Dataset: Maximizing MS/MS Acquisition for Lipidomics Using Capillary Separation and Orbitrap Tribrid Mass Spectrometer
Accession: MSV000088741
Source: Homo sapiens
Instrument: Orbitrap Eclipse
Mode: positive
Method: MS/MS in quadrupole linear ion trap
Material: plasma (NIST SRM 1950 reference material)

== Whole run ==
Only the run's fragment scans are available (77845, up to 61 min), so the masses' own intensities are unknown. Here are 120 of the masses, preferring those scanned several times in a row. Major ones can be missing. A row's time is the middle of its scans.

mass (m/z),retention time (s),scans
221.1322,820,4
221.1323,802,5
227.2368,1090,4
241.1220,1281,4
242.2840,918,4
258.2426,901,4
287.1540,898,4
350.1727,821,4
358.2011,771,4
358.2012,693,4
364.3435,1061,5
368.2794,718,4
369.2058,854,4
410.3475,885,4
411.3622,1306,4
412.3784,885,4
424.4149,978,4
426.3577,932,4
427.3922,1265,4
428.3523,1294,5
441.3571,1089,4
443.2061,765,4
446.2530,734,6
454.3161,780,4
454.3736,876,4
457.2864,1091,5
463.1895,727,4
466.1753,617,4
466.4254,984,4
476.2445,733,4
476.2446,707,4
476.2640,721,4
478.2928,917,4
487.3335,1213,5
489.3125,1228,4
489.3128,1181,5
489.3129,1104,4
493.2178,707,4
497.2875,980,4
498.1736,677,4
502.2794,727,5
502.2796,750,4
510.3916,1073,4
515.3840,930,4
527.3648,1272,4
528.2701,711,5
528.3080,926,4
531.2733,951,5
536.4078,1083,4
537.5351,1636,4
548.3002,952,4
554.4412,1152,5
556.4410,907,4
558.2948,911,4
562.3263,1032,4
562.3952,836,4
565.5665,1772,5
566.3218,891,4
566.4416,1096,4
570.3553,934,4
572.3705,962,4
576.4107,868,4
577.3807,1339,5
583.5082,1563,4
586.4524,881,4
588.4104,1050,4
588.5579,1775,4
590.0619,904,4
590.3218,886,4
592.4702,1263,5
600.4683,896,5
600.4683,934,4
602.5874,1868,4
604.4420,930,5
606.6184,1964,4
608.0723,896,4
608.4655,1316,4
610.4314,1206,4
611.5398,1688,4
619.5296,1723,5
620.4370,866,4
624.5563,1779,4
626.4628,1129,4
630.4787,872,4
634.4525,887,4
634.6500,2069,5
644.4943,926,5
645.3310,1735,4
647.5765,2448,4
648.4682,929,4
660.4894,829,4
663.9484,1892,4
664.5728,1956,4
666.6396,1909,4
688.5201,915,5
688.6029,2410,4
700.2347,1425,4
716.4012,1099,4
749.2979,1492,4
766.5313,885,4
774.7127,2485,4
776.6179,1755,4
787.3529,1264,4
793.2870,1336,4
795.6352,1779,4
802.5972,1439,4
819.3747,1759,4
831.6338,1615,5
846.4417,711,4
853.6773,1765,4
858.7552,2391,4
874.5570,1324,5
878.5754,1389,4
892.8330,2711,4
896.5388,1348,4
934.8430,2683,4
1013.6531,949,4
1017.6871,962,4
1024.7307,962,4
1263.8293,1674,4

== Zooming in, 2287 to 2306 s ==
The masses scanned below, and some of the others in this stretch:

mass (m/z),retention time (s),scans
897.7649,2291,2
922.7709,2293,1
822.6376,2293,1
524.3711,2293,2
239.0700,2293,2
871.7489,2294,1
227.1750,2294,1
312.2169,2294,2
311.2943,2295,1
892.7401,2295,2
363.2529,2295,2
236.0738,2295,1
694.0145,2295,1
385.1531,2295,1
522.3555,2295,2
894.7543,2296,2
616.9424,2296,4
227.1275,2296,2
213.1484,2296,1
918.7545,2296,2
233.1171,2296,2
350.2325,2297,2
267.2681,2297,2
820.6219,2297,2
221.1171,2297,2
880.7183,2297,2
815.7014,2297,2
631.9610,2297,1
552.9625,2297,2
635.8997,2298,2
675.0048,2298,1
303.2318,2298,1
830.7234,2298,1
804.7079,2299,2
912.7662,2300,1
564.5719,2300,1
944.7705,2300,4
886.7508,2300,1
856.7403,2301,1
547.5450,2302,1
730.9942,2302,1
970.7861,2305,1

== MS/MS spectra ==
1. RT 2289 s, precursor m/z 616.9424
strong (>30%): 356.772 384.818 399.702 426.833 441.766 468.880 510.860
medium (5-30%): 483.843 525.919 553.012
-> Reads as inorganic or metal-containing ion.

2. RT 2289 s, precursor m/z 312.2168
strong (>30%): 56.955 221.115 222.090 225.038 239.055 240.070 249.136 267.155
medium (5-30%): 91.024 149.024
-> Tentative composition C17H30NO4+. Much of the strong signal is not assigned to this ion.

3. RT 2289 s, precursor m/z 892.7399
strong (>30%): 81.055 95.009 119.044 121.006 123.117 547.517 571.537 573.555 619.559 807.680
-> Tentative composition C57H98NO6+.

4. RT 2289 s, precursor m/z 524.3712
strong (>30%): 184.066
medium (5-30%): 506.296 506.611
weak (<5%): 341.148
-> The ion is C26H55NO7P+. A better scan would help confirm this.

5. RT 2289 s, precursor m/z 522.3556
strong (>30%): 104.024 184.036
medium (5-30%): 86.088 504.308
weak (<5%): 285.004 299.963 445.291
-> Tentative composition C26H53NO7P+. A better scan would help confirm this.
Annotated peaks:
- 184.036 C4H11NO5P+

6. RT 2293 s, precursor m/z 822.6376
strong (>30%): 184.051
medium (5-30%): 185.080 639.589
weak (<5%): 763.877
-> A weak lead: PC 40:3, C48H90NO8P, [M+H-H2O]+.
Annotated peaks:
- 185.080 C9H13O4+

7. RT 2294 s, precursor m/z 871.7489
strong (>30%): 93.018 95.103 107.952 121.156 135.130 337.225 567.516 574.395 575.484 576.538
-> Tentative composition C54H99N2O6+. This ion alone may not settle the call.

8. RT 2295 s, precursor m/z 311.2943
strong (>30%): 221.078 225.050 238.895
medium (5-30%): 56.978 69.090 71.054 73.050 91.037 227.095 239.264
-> Tentative composition C20H39O2+. Much of the strong signal is not assigned to this ion.

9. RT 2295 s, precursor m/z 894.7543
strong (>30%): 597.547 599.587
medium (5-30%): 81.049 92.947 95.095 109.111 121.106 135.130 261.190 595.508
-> The ion is C57H100NO6+.

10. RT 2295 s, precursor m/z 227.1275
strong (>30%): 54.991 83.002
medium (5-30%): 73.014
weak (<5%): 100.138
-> The ion is C12H19O4+. A better scan would help confirm this. Much of the strong signal is not assigned to this ion.

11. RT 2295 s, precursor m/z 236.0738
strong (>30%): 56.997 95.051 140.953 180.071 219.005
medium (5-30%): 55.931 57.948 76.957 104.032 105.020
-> Mass differences fit C5H8O4 to 104.032.

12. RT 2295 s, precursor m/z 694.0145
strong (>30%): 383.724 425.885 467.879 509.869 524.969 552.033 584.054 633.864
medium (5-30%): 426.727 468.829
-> Reads as inorganic or metal-containing ion.

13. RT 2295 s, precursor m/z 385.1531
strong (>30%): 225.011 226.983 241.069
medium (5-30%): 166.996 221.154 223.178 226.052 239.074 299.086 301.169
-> Unassigned.

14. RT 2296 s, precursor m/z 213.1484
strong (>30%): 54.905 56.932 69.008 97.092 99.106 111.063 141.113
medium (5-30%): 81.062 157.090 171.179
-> Unassigned.

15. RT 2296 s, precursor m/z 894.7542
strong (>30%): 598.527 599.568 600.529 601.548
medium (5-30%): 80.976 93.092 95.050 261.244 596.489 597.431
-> Tentative composition C57H100NO6+.

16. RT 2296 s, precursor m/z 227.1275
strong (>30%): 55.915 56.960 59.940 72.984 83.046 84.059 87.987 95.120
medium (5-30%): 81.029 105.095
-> Tentative composition C12H19O4+. A better scan would help confirm this. Much of the strong signal is not assigned to this ion.

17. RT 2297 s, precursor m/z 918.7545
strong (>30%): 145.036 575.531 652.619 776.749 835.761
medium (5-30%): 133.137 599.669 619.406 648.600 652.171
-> The ion is C59H100NO6+.

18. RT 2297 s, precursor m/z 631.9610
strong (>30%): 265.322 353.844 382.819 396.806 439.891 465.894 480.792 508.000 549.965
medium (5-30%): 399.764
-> Reads as inorganic or metal-containing ion.

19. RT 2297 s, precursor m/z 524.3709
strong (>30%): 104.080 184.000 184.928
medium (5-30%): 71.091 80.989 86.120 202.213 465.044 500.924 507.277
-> Tentative composition C26H55NO7P+. Much of the strong signal is not assigned to this ion.

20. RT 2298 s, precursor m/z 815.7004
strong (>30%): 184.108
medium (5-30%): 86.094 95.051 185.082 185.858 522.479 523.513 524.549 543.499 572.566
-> A weak lead: SM 42:1;O2, C47H95N2O6P, [M+H]+.
Annotated peaks:
- 185.082 C12H11NO+•

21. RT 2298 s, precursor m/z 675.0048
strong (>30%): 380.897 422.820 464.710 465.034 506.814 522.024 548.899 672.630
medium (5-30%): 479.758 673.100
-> Reads as inorganic or metal-containing ion.

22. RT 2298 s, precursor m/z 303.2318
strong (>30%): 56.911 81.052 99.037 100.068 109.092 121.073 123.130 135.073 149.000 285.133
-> Tentative composition C20H31O2+. Much of the strong signal is not assigned to this ion.

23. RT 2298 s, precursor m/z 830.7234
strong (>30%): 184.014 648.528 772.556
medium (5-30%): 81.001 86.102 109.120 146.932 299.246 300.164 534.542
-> Tentative composition C52H96NO6+.
Annotated peaks:
- 648.528 C40H72O6+•

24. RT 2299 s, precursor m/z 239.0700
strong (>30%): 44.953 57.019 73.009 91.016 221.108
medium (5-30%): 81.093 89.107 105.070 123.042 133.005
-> Unknown.

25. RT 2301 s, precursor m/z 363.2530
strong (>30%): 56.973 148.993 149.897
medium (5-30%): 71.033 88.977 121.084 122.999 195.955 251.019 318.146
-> Tentative composition C22H35O4+. Much of the strong signal is not assigned to this ion.

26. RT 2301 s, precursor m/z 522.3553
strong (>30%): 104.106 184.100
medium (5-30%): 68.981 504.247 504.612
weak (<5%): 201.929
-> The ion is C26H53NO7P+. Likely class: Glycerophospholipids.
Annotated peaks:
- 104.106 C5H14NO+

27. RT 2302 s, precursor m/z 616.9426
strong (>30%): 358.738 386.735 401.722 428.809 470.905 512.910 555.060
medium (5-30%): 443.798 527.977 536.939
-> Reads as inorganic or metal-containing ion.

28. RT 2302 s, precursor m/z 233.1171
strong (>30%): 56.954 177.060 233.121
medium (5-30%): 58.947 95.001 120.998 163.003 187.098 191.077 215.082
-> Unassigned.

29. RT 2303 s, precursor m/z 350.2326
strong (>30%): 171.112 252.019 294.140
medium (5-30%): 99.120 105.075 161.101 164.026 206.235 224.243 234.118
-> Tentative composition C20H32NO4+. Much of the strong signal is not assigned to this ion.

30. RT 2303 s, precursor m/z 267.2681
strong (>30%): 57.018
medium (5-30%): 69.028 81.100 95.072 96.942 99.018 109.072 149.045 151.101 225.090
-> Unassigned.

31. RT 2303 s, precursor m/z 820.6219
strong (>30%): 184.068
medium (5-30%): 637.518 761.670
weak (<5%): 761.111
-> Tentative composition C48H87NO7P+. Much of the strong signal is not assigned to this ion.

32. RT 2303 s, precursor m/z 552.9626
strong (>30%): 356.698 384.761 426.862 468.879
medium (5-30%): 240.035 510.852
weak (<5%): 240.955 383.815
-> Reads as inorganic or metal-containing ion.

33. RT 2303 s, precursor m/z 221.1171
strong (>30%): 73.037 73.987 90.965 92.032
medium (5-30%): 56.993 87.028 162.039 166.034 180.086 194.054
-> Tentative composition C13H17O3+. May be an in-source fragment. Much of the strong signal is not assigned to this ion.

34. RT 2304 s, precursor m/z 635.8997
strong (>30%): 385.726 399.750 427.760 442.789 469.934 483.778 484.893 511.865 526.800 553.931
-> Reads as inorganic or metal-containing ion.

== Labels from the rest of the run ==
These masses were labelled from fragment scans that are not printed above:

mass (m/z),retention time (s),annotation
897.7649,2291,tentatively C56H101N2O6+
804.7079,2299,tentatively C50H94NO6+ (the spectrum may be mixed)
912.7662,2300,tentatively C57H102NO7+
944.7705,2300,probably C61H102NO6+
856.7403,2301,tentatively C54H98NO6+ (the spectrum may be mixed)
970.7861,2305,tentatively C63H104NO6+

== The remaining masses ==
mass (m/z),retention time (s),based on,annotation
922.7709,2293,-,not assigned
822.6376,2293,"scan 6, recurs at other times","tentatively PC 40:3, C48H90NO8P [M+H-H2O]+ (perhaps background, or a peak's tail)"
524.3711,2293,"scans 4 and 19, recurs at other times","probably C26H55NO7P+ (perhaps background, or a peak's tail)"
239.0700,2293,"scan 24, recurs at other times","not assigned (perhaps background, or a peak's tail)"
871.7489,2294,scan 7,tentatively C54H99N2O6+
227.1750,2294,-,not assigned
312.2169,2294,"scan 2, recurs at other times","tentatively C17H30NO4+ (the spectrum may be mixed) (perhaps background, or a peak's tail)"
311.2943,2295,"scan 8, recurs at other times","tentatively C20H39O2+ (the spectrum may be mixed) (perhaps background, or a peak's tail)"
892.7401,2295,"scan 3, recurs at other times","tentatively C57H98NO6+ (perhaps background, or a peak's tail)"
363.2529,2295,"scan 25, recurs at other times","tentatively C22H35O4+ (the spectrum may be mixed) (perhaps background, or a peak's tail)"
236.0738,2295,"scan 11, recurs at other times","not assigned (perhaps background, or a peak's tail)"
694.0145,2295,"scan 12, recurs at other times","probably an inorganic or metal-containing ion (perhaps background, or a peak's tail)"
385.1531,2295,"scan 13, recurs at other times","not assigned (perhaps background, or a peak's tail)"
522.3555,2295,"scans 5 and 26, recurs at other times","tentatively C26H53NO7P+ (perhaps background, or a peak's tail)"
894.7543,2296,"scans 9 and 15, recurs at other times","probably C57H100NO6+ (perhaps background, or a peak's tail)"
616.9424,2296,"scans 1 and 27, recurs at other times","probably an inorganic or metal-containing ion (perhaps background, or a peak's tail)"
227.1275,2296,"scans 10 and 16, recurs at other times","probably C12H19O4+ (the spectrum may be mixed) (perhaps background, or a peak's tail)"
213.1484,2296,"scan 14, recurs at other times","not assigned (perhaps background, or a peak's tail)"
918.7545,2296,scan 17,probably C59H100NO6+
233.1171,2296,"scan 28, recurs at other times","not assigned (perhaps background, or a peak's tail)"
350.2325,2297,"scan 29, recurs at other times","tentatively C20H32NO4+ (the spectrum may be mixed) (perhaps background, or a peak's tail)"
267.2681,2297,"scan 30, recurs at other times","not assigned (perhaps background, or a peak's tail)"
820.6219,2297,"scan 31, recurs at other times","tentatively C48H87NO7P+ (the spectrum may be mixed) (perhaps background, or a peak's tail)"
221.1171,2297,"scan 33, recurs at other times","tentatively C13H17O3+ (the spectrum may be mixed) (perhaps background, or a peak's tail)"
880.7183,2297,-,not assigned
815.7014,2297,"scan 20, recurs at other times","tentatively SM 42:1;O2, C47H95N2O6P [M+H]+ (perhaps background, or a peak's tail)"
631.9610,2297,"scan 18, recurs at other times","probably an inorganic or metal-containing ion (perhaps background, or a peak's tail)"
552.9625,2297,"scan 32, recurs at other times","probably an inorganic or metal-containing ion (perhaps background, or a peak's tail)"
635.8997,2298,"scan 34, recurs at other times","probably an inorganic or metal-containing ion (perhaps background, or a peak's tail)"
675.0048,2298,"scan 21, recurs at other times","probably an inorganic or metal-containing ion (perhaps background, or a peak's tail)"
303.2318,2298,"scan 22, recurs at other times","tentatively C20H31O2+ (the spectrum may be mixed) (perhaps background, or a peak's tail)"
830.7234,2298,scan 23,tentatively C52H96NO6+
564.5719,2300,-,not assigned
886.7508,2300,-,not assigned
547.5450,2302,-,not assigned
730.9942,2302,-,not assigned